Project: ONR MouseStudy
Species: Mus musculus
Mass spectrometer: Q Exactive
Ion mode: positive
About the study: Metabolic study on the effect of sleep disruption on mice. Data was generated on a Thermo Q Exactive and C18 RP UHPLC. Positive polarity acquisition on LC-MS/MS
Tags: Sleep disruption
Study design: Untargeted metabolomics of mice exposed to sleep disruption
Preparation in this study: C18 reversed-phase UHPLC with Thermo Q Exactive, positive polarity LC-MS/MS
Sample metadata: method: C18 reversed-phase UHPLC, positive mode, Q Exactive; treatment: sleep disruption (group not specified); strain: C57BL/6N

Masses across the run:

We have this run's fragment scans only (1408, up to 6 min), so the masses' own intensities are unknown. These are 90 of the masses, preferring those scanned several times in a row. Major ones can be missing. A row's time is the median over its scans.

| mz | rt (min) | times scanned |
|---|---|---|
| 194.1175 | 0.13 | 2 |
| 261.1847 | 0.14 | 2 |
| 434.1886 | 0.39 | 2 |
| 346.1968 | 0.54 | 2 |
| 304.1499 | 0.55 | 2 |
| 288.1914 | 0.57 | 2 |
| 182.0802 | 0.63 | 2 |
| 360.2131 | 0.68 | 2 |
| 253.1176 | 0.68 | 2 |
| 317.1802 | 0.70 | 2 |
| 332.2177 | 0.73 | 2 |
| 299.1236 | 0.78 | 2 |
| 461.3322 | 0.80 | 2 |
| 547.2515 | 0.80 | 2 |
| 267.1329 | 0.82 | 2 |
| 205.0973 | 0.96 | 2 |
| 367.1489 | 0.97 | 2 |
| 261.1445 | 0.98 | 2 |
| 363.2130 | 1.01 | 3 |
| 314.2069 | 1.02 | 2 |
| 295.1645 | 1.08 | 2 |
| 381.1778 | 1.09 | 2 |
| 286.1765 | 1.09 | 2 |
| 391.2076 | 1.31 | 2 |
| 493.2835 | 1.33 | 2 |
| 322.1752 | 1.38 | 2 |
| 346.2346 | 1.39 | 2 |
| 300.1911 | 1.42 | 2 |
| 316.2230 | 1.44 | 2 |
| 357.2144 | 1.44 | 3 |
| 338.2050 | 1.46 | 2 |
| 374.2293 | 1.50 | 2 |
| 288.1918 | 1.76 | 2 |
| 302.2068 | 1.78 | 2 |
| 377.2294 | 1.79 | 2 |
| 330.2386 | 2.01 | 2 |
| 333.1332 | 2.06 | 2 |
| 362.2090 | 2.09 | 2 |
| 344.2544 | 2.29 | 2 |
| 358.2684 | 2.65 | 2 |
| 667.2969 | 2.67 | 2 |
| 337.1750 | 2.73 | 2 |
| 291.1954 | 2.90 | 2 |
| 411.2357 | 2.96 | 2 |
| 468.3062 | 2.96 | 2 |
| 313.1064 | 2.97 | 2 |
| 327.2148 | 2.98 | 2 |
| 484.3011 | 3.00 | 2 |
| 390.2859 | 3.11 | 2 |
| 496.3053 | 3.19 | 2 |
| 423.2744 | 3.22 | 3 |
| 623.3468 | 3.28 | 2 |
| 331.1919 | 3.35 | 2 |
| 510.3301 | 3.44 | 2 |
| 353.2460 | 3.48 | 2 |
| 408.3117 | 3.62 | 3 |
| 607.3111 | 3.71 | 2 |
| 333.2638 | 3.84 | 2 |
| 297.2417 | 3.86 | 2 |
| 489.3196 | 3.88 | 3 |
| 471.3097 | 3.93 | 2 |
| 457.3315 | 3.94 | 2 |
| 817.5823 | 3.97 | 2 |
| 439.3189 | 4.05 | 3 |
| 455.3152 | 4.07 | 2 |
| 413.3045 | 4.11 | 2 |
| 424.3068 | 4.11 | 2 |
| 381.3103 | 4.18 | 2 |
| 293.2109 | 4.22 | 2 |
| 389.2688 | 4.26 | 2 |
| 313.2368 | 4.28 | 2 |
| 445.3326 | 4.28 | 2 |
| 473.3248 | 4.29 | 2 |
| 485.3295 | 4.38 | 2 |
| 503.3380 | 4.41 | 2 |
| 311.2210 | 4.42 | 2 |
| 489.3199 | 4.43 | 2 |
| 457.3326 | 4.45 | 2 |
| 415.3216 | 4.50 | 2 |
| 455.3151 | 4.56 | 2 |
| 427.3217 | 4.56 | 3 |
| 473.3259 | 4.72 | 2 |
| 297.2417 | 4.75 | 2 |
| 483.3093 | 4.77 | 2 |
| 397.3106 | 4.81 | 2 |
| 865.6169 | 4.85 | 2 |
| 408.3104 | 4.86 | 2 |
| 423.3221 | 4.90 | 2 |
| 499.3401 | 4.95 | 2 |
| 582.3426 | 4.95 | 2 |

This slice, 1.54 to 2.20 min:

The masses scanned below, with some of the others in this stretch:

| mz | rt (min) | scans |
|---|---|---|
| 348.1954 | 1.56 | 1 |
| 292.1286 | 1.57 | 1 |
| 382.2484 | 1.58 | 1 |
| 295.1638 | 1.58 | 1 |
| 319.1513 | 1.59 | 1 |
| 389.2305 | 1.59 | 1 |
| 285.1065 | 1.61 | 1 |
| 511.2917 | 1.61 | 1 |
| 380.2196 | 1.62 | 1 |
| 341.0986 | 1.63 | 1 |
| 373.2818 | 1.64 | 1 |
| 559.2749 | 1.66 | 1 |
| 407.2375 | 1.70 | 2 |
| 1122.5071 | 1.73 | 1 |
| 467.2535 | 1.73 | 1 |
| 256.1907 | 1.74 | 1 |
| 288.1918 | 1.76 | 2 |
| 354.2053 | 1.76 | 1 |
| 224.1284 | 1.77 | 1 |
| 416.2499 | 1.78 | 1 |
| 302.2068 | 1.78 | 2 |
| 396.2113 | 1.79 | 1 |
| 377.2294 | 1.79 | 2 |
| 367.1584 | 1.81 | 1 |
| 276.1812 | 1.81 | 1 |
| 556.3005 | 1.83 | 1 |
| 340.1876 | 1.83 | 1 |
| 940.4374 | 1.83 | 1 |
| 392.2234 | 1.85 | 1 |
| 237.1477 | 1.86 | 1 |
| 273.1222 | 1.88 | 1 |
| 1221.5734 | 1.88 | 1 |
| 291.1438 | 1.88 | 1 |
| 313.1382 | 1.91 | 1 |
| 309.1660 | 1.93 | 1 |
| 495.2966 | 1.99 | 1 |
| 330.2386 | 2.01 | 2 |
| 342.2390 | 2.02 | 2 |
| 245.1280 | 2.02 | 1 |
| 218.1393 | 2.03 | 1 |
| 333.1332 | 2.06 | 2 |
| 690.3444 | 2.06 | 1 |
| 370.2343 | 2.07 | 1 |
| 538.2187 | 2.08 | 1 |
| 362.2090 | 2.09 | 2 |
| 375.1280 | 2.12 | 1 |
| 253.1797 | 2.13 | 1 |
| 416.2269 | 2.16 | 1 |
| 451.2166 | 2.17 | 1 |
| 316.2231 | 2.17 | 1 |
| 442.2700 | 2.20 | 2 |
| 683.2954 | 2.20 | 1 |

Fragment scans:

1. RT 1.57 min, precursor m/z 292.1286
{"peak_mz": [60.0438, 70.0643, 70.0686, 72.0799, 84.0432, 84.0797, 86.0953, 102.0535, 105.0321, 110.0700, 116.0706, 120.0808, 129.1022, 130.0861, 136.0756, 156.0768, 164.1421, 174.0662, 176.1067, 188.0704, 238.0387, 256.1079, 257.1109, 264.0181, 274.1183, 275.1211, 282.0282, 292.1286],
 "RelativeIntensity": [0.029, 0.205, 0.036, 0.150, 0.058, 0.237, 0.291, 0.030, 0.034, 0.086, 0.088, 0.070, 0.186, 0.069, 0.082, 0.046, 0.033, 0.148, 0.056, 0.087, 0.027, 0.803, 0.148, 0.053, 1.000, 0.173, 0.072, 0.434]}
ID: Best ion formula, uncertain: C14H18N3O4+.
Peaks:
- 70.0643 C4H8N+
- 72.0799 C4H10N+
- 116.0706 C5H10NO2+
- 120.0808 C8H10N+
- 129.1022 C6H13N2O+
- 130.0861 C6H12NO2+
- 136.0756 C8H10NO+
- 156.0768 C6H10N3O2+
- 174.0662 C9H8N3O+
- 176.1067 C11H14NO+
- 188.0704 C11H10NO2+
- 256.1079 C14H14N3O2+
- 274.1183 C14H16N3O3+
- 292.1286 C14H18N3O4+ (precursor)

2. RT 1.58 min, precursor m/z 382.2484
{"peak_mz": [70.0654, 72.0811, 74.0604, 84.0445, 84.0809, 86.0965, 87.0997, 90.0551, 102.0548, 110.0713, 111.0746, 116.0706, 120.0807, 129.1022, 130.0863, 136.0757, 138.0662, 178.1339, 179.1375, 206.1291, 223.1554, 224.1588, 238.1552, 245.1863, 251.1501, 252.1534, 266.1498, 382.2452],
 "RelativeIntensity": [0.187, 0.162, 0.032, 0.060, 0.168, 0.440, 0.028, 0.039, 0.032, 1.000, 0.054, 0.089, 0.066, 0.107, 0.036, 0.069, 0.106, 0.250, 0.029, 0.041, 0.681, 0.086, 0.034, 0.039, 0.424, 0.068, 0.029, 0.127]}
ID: Candidate ion formulas, none certain: C23H32N3O2+ 0.37. Low-mass fragments fit 120.0807 C8H10N+, 116.0706 C5H10NO2+, 86.0965 C5H12N+, 84.0809 C5H10N+, 84.0445 C4H6NO+, 72.0811 C4H10N+, 70.0654 C4H8N+. Possible markers: 86.0965 (leucine or isoleucine immonium), 84.0809 (lysine or pipecolate immonium), 70.0654 (proline immonium).

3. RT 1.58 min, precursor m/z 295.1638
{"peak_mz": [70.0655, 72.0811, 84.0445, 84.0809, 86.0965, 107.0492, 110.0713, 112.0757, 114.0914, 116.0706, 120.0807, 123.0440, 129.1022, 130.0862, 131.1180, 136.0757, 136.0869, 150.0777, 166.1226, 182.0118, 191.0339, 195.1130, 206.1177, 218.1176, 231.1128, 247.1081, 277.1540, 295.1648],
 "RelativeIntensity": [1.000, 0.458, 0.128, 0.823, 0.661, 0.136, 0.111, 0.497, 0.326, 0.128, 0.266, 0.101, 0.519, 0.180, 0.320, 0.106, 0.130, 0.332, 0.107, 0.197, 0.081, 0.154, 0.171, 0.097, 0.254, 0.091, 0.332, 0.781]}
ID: Best ion formula, uncertain: C15H23N2O4+.
Ranked candidates for C15H22N2O4 [M+H]+:
- 0.11 2-(6-aminohexanoylamino)-3-(4-hydroxyphenyl)propanoic acid, NCCCCCC(=O)NC(Cc1ccc(O)cc1)C(=O)O
- 0.07 NCCCCC(NC(=O)CCc1ccc(O)cc1)C(=O)O (in silico)
- 0.82 something else
Peaks:
- 70.0655 C4H8N+
- 72.0811 C4H10N+
- 84.0445 C4H6NO+
- 84.0809 C5H10N+
- 86.0965 C5H12N+
- 107.0492 C7H7O+
- 112.0757 C6H10NO+
- 114.0914 C6H12NO+
- 116.0706 C5H10NO2+
- 120.0807 C8H10N+
- 123.0440 C7H7O2+
- 129.1022 C6H13N2O+
- 130.0862 C6H12NO2+
- 131.1180 C6H15N2O+
- 136.0757 C8H10NO+
- 166.1226 C10H16NO+
- 195.1130 C10H15N2O2+
- 206.1177 C12H16NO2+
- 218.1176 C13H16NO2+
- 231.1128 C13H15N2O2+
- 247.1081 C13H15N2O3+
- 277.1540 C15H21N2O3+
- 295.1648 C15H23N2O4+ (precursor)

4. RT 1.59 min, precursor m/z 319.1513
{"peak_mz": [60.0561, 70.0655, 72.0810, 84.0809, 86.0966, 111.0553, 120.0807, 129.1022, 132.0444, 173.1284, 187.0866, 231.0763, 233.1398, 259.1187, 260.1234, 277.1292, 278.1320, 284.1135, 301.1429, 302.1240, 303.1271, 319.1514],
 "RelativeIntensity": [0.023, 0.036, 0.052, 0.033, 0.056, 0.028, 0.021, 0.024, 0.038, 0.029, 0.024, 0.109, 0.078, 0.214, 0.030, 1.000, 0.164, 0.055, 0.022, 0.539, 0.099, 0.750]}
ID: Best ion formula, uncertain: C14H19N6O3+. A better scan would help confirm this.
Peaks:
- 72.0810 C4H10N+
- 86.0966 C5H12N+
- 231.0763 C12H11N2O3+
- 233.1398 C12H17N4O+
- 259.1187 C13H15N4O2+
- 277.1292 C13H17N4O3+
- 284.1135 C14H14N5O2+
- 302.1240 C14H16N5O3+
- 319.1514 C14H19N6O3+ (precursor)

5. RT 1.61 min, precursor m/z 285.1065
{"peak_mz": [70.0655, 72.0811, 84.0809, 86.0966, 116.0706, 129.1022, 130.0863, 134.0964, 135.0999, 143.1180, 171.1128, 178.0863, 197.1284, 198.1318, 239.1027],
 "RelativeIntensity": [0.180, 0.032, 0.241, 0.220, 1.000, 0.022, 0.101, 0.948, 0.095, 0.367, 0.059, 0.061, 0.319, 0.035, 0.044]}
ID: Candidate ion formulas, none certain: C12H17N2O6+ 0.47. Low-mass fragments fit 134.0964 C9H12N+, 116.0706 C5H10NO2+, 86.0966 C5H12N+, 84.0809 C5H10N+, 70.0655 C4H8N+. Possible markers: 86.0966 (leucine or isoleucine immonium), 84.0809 (lysine or pipecolate immonium), 70.0655 (proline immonium).

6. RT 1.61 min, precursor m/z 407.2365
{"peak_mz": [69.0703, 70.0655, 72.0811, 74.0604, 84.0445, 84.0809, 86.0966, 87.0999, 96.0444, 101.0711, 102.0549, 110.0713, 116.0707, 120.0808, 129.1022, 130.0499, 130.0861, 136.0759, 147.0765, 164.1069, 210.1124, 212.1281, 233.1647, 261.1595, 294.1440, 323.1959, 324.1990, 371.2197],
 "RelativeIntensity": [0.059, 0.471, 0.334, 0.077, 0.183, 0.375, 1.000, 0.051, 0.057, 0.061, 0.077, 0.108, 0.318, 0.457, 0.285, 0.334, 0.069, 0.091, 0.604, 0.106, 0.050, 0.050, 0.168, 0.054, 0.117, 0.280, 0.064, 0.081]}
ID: Candidate ion formulas, none certain: C22H35N2O3S+ 0.27. Low-mass fragments fit 147.0765 C5H11N2O3+, 136.0759 C8H10NO+, 130.0499 C5H8NO3+, 120.0808 C8H10N+, 116.0707 C5H10NO2+, 102.0549 C4H8NO2+, 101.0711 C4H9N2O+, 86.0966 C5H12N+, 84.0809 C5H10N+, 84.0445 C4H6NO+, 74.0604 C3H8NO+, 72.0811 C4H10N+, 70.0655 C4H8N+, 69.0703 C5H9+. Possible markers: 120.0808 (phenylalanine immonium), 86.0966 (leucine or isoleucine immonium), 84.0809 (lysine or pipecolate immonium).

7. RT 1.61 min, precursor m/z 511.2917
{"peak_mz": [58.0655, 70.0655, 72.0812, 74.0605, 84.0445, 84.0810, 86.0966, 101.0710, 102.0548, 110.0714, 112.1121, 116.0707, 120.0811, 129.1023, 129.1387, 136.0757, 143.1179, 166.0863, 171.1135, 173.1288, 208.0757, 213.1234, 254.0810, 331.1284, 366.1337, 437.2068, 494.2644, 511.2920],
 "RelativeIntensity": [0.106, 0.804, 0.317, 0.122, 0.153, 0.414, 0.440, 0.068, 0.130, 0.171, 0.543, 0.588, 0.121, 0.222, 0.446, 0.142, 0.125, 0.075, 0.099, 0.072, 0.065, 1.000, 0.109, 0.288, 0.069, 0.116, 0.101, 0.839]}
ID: C28H39N4O5+; most likely C28H38N4O5 as [M+H]+. No structure assigned. A better scan would help confirm this.
Ranked candidates for C28H38N4O5 [M+H]+:
- 0.19 NCCCNCCCCNCCCN(C(=O)C=Cc1ccc(O)cc1)C(=O)C=Cc1ccc(O)c(O)c1
- 0.05 O=C1CC(c2ccc(O)cc2)NCCCNCCCCN(C(=O)C=Cc2ccc(O)c(O)c2)CCCN1 (in silico)
- 0.76 something else
Peaks:
- 58.0655 C3H8N+
- 70.0655 C4H8N+
- 72.0812 C4H10N+
- 74.0605 C3H8NO+
- 84.0445 C4H6NO+
- 84.0810 C5H10N+
- 86.0966 C5H12N+
- 101.0710 C4H9N2O+
- 102.0548 C4H8NO2+
- 110.0714 C5H8N3+
- 112.1121 C7H14N+
- 116.0707 C5H10NO2+
- 120.0811 C8H10N+
- 129.1023 C6H13N2O+
- 129.1387 C7H17N2+
- 136.0757 C8H10NO+
- 143.1179 C7H15N2O+
- 166.0863 C9H12NO2+
- 171.1135 C8H15N2O2+
- 173.1288 C8H17N2O2+
- 208.0757 C14H10NO+
- 213.1234 C10H17N2O3+
- 254.0810 C15H12NO3+
- 331.1284 C17H19N2O5+
- 366.1337 C21H20NO5+
- 437.2068 C25H29N2O5+
- 494.2644 C28H36N3O5+
- 511.2920 C28H39N4O5+ (precursor)

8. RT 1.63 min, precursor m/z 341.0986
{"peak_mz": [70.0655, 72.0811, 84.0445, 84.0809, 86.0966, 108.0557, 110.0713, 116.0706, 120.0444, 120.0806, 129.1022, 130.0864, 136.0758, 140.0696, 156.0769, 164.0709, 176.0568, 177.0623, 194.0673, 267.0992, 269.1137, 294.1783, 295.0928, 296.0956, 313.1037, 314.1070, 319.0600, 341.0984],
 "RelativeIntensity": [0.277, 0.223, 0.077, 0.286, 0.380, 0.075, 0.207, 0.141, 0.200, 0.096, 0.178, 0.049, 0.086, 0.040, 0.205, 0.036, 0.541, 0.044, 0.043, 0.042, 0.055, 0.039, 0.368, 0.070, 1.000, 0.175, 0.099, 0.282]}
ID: C15H13N6O4+; most likely C15H12N6O4 as [M+H]+. No structure assigned. Class: Pteridines and derivatives.
Ranked candidates for C15H12N6O4 [M+H]+:
- 0.44 Nc1nc2ncc(CN(C=O)c3ccc(C(=O)O)cc3)nc2c(=O)[nH]1
- 0.12 Nc1nc2ncc(CNc3ccc(C(=O)C(=O)O)cc3)nc2c(=O)[nH]1
- 0.03 Nc1nc2ncc(CNc3ccc(C(=O)OC=O)cc3)nc2c(=O)[nH]1 (in silico)
- 0.41 something else
Peaks:
- 84.0445 C4H6NO+
- 108.0557 C5H6N3+
- 110.0713 C5H8N3+
- 120.0444 C7H6NO+
- 176.0568 C7H6N5O+
- 194.0673 C7H8N5O2+
- 267.0992 C13H11N6O+
- 269.1137 C13H13N6O+
- 295.0928 C14H11N6O2+
- 313.1037 C14H13N6O3+
- 341.0984 C15H13N6O4+ (precursor)

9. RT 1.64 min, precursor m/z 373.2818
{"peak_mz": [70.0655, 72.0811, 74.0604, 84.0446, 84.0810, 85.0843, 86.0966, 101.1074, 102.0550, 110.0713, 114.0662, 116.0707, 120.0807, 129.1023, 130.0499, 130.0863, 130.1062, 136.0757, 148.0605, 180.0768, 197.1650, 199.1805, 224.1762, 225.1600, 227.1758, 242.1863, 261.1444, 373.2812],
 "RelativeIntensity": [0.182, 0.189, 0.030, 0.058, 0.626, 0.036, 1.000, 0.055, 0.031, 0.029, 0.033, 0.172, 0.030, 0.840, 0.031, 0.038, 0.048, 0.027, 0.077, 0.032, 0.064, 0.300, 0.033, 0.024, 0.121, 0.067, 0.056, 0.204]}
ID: C18H37N4O4+; most likely C18H36N4O4 as [M+H]+. No structure assigned. Class: Polypeptides.
Ranked candidates for C18H36N4O4 [M+H]+:
- 0.08 Lys-Leu-Leu, CC(C)CC(NC(=O)C(CC(C)C)NC(=O)C(N)CCCCN)C(=O)O
- 0.04 Lys-Leu-Ile, CCC(C)C(NC(=O)C(CC(C)C)NC(=O)C(N)CCCCN)C(=O)O
- 0.04 Lys-Ile-Leu, CCC(C)C(NC(=O)C(N)CCCCN)C(=O)NC(CC(C)C)C(=O)O
- 0.04 Lys-Ile-Ile, CCC(C)C(NC(=O)C(NC(=O)C(N)CCCCN)C(C)CC)C(=O)O
- 0.80 something else
Peaks:
- 70.0655 C4H8N+
- 72.0811 C4H10N+
- 84.0446 C4H6NO+
- 84.0810 C5H10N+
- 86.0966 C5H12N+
- 101.1074 C5H13N2+
- 116.0707 C5H10NO2+
- 129.1023 C6H13N2O+
- 148.0605 C5H10NO4+
- 197.1650 C11H21N2O+
- 199.1805 C11H23N2O+
- 227.1758 C12H23N2O2+
- 242.1863 C12H24N3O2+
- 373.2812 C18H37N4O4+ (precursor)

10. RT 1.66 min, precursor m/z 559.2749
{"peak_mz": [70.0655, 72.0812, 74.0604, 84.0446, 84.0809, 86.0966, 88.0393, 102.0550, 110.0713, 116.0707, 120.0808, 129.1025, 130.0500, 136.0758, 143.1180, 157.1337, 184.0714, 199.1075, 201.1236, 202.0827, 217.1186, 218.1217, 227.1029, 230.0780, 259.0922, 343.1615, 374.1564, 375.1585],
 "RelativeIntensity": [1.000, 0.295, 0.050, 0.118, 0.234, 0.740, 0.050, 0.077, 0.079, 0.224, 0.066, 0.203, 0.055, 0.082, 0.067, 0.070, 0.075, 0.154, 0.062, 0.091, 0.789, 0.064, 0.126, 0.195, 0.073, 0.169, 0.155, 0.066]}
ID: C23H39N6O10+; most likely C23H38N6O10 as [M+H]+. No structure assigned. Class: Polypeptides.
Peaks:
- 70.0655 C4H8N+
- 72.0812 C4H10N+
- 74.0604 C3H8NO+
- 84.0446 C4H6NO+
- 84.0809 C5H10N+
- 86.0966 C5H12N+
- 88.0393 C3H6NO2+
- 102.0550 C4H8NO2+
- 110.0713 C5H8N3+
- 116.0707 C5H10NO2+
- 120.0808 C8H10N+
- 129.1025 C6H13N2O+
- 130.0500 C5H8NO3+
- 136.0758 C8H10NO+
- 143.1180 C7H15N2O+
- 157.1337 C8H17N2O+
- 184.0714 C7H10N3O3+
- 199.1075 C9H15N2O3+
- 201.1236 C9H17N2O3+
- 202.0827 C7H12N3O4+
- 230.0780 C8H12N3O5+
- 259.0922 C10H15N2O6+
- 374.1564 C15H24N3O8+

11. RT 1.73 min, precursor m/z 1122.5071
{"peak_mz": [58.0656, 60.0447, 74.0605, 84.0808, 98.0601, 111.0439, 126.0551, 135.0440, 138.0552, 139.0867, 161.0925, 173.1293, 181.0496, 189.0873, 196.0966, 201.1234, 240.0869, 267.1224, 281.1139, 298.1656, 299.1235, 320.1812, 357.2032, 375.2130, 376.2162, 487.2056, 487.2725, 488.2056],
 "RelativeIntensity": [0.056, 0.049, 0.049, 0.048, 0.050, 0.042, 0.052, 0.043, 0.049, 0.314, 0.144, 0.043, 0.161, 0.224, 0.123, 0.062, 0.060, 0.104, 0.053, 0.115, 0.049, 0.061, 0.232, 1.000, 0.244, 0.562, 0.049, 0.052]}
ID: Low-mass fragments fit 126.0551 C6H8NO2+, 58.0656 C3H8N+.

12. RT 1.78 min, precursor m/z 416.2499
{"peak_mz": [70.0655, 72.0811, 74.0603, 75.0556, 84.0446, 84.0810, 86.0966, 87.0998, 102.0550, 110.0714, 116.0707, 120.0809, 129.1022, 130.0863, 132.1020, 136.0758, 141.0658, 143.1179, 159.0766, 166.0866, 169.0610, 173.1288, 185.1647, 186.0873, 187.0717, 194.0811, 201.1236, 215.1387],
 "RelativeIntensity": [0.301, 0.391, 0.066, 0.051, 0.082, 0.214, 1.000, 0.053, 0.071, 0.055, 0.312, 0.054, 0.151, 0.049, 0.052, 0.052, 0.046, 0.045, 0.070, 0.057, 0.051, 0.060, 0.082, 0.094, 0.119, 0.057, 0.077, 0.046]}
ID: C18H34N5O6+; most likely C18H33N5O6 as [M+H]+. No structure assigned.
Peaks:
- 70.0655 C4H8N+
- 72.0811 C4H10N+
- 74.0603 C3H8NO+
- 75.0556 C2H7N2O+
- 84.0446 C4H6NO+
- 84.0810 C5H10N+
- 86.0966 C5H12N+
- 102.0550 C4H8NO2+
- 110.0714 C5H8N3+
- 116.0707 C5H10NO2+
- 120.0809 C8H10N+
- 129.1022 C6H13N2O+
- 130.0863 C6H12NO2+
- 132.1020 C6H14NO2+
- 136.0758 C8H10NO+
- 141.0658 C6H9N2O2+
- 143.1179 C7H15N2O+
- 159.0766 C6H11N2O3+
- 166.0866 C9H12NO2+
- 169.0610 C7H9N2O3+
- 173.1288 C8H17N2O2+
- 185.1647 C10H21N2O+
- 186.0873 C7H12N3O3+
- 187.0717 C7H11N2O4+
- 194.0811 C10H12NO3+
- 201.1236 C9H17N2O3+
- 215.1387 C10H19N2O3+

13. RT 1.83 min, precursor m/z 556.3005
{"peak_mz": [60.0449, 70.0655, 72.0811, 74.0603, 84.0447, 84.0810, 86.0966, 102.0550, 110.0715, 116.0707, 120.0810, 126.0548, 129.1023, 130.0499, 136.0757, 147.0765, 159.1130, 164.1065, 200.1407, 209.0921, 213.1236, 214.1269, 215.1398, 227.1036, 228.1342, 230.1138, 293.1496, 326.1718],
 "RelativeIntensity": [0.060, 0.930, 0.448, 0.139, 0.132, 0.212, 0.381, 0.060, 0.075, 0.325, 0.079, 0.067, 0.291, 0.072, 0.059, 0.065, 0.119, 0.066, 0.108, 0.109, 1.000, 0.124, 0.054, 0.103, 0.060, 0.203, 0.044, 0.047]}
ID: Low-mass fragments fit 147.0765 C5H11N2O3+, 130.0499 C5H8NO3+, 120.0810 C8H10N+, 116.0707 C5H10NO2+, 102.0550 C4H8NO2+, 86.0966 C5H12N+, 84.0810 C5H10N+, 84.0447 C4H6NO+, 74.0603 C3H8NO+, 72.0811 C4H10N+, 70.0655 C4H8N+, 60.0449 C2H6NO+. Possible markers: 86.0966 (leucine or isoleucine immonium), 84.0810 (lysine or pipecolate immonium), 70.0655 (proline immonium).

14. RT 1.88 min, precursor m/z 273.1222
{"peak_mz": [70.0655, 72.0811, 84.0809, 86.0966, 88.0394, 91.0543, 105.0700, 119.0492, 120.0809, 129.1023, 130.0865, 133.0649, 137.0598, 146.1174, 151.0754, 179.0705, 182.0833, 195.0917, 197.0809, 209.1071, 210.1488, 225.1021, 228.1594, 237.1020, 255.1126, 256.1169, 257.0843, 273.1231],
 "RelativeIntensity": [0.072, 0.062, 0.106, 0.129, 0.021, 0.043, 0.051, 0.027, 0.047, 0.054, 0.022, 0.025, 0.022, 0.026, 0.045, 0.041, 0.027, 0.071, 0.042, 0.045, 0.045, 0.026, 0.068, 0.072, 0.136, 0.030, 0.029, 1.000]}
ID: C15H17N2O3+; most likely C15H16N2O3 as [M+H]+. No structure assigned.
Ranked candidates for C15H16N2O3 [M+H]+:
- 0.13 4-(9H-Pyrido[3,4-b]indol-1-yl)-1,2,4-butanetriol, OCC(O)CC(O)c1nccc2c1[nH]c1ccccc12
- 0.05 OCC(O)C(O)Cc1nccc2c1[nH]c1ccccc12 (in silico)
- 0.82 something else
Peaks:
- 70.0655 C4H8N+
- 72.0811 C4H10N+
- 84.0809 C5H10N+
- 86.0966 C5H12N+
- 88.0394 C3H6NO2+
- 91.0543 C7H7+
- 105.0700 C8H9+
- 119.0492 C8H7O+
- 120.0809 C8H10N+
- 130.0865 C6H12NO2+
- 133.0649 C9H9O+
- 137.0598 C8H9O2+
- 151.0754 C9H11O2+
- 179.0705 C10H11O3+
- 182.0833 C12H10N2+•
- 195.0917 C13H11N2+
- 209.1071 C14H13N2+
- 225.1021 C14H13N2O+
- 237.1020 C15H13N2O+
- 255.1126 C15H15N2O2+
- 273.1231 C15H17N2O3+ (precursor)

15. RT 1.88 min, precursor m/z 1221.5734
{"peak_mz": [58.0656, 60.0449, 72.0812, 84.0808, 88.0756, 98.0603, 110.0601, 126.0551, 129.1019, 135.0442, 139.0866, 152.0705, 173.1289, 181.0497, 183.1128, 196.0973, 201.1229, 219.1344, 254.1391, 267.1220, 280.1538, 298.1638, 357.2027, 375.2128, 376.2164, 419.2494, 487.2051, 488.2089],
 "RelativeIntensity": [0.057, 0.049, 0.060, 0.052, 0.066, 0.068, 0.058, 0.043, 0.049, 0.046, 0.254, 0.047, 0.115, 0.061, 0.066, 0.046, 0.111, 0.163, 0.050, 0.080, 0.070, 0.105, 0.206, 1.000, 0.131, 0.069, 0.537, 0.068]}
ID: Low-mass fragments fit 98.0603 C5H8NO+, 88.0756 C4H10NO+, 84.0808 C5H10N+, 72.0812 C4H10N+, 58.0656 C3H8N+.

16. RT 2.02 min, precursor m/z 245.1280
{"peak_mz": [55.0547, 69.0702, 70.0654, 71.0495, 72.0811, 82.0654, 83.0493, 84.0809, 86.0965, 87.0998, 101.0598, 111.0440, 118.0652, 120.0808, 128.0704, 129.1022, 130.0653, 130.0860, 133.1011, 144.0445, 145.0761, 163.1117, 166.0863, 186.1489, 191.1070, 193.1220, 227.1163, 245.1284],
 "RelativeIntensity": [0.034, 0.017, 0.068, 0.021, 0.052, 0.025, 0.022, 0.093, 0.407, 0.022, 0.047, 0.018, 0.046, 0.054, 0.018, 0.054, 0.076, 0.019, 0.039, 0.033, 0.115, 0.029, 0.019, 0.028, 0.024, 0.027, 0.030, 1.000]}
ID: The ion is C14H17N2O2+.
Peaks:
- 55.0547 C4H7+
- 69.0702 C5H9+
- 70.0654 C4H8N+
- 71.0495 C4H7O+
- 72.0811 C4H10N+
- 82.0654 C5H8N+
- 83.0493 C5H7O+
- 84.0809 C5H10N+
- 86.0965 C5H12N+
- 101.0598 C5H9O2+
- 111.0440 C6H7O2+
- 118.0652 C8H8N+
- 120.0808 C8H10N+
- 128.0704 C6H10NO2+
- 129.1022 C6H13N2O+
- 130.0653 C9H8N+
- 130.0860 C6H12NO2+
- 144.0445 C9H6NO+
- 145.0761 C9H9N2+
- 163.1117 C11H15O+
- 166.0863 C9H12NO2+
- 191.1070 C12H15O2+
- 245.1284 C14H17N2O2+ (precursor)

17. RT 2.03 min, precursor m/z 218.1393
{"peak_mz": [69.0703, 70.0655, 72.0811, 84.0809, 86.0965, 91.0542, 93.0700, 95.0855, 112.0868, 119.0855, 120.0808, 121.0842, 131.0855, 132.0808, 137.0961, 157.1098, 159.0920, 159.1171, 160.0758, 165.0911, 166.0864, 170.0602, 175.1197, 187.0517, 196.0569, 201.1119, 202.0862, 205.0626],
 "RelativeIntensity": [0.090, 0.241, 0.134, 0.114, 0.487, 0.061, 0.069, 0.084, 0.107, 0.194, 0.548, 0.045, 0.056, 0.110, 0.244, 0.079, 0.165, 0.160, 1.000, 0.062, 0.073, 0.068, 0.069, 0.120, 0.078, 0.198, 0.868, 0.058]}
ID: Best ion formula, uncertain: C10H20NO4+. A better scan would help confirm this.

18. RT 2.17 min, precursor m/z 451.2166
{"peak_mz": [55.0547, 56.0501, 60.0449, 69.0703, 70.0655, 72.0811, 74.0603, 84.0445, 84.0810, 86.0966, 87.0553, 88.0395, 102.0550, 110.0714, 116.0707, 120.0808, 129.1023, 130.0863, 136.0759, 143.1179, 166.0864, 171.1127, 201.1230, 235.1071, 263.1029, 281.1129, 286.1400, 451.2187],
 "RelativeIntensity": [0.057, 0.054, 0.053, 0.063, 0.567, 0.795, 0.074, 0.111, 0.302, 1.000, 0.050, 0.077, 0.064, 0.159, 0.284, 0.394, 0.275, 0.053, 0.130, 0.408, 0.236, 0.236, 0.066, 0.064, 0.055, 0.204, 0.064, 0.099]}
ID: Best ion formula, uncertain: C21H31N4O7+.
Peaks:
- 55.0547 C4H7+
- 56.0501 C3H6N+
- 60.0449 C2H6NO+
- 69.0703 C5H9+
- 70.0655 C4H8N+
- 72.0811 C4H10N+
- 74.0603 C3H8NO+
- 84.0445 C4H6NO+
- 84.0810 C5H10N+
- 86.0966 C5H12N+
- 87.0553 C3H7N2O+
- 88.0395 C3H6NO2+
- 102.0550 C4H8NO2+
- 110.0714 C5H8N3+
- 116.0707 C5H10NO2+
- 120.0808 C8H10N+
- 129.1023 C6H13N2O+
- 130.0863 C6H12NO2+
- 136.0759 C8H10NO+
- 143.1179 C7H15N2O+
- 166.0864 C9H12NO2+
- 171.1127 C8H15N2O2+
- 201.1230 C9H17N2O3+
- 235.1071 C12H15N2O3+
- 263.1029 C13H15N2O4+
- 281.1129 C13H17N2O5+
- 286.1400 C12H20N3O5+
- 451.2187 C21H31N4O7+ (precursor)

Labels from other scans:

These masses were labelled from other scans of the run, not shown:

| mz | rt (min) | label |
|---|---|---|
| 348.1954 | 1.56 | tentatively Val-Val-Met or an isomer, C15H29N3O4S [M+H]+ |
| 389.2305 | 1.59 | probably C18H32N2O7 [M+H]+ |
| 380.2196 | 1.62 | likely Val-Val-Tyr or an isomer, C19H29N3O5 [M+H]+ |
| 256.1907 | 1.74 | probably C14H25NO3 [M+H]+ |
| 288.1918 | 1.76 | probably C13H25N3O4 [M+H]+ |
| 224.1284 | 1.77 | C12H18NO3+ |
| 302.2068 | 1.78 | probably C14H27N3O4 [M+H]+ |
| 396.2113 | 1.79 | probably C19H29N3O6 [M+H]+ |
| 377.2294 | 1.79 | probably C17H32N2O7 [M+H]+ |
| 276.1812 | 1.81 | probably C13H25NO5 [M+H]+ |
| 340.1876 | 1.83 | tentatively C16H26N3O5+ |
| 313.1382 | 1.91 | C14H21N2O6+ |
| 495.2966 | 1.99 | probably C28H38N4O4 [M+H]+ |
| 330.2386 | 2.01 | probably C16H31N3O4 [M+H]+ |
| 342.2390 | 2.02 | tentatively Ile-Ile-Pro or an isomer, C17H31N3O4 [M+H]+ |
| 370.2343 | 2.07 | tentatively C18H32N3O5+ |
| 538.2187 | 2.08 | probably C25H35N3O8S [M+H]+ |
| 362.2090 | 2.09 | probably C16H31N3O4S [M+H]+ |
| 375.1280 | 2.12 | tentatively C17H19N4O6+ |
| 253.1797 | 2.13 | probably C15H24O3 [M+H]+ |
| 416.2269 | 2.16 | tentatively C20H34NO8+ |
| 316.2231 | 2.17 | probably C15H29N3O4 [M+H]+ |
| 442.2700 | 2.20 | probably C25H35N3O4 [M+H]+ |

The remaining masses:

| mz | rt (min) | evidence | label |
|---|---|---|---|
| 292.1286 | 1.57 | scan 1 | tentatively C14H18N3O4+ |
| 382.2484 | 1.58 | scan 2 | unassigned |
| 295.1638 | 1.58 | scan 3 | tentatively C15H23N2O4+ |
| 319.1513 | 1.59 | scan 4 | tentatively C14H19N6O3+ |
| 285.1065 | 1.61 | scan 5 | unassigned |
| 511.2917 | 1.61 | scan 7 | probably C28H38N4O5 [M+H]+ |
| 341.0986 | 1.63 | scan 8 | probably C15H12N6O4 [M+H]+ |
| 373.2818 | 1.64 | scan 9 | probably C18H36N4O4 [M+H]+ |
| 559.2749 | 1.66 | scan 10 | probably C23H38N6O10 [M+H]+ |
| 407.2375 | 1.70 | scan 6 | unassigned |
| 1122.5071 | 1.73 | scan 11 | unassigned |
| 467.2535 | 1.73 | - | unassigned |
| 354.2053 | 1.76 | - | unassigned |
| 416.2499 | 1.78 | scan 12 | probably C18H33N5O6 [M+H]+ |
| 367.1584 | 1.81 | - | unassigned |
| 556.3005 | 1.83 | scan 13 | unassigned |
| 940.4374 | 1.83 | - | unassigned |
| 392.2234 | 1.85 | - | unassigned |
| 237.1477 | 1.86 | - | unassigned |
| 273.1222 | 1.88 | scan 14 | probably C15H16N2O3 [M+H]+ |
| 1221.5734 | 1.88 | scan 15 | unassigned |
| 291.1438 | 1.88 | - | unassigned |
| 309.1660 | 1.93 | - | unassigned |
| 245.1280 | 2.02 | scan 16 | C14H17N2O2+ |
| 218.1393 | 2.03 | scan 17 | tentatively C10H20NO4+ |
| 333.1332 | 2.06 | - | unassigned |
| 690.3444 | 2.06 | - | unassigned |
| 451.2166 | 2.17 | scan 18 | tentatively C21H31N4O7+ |
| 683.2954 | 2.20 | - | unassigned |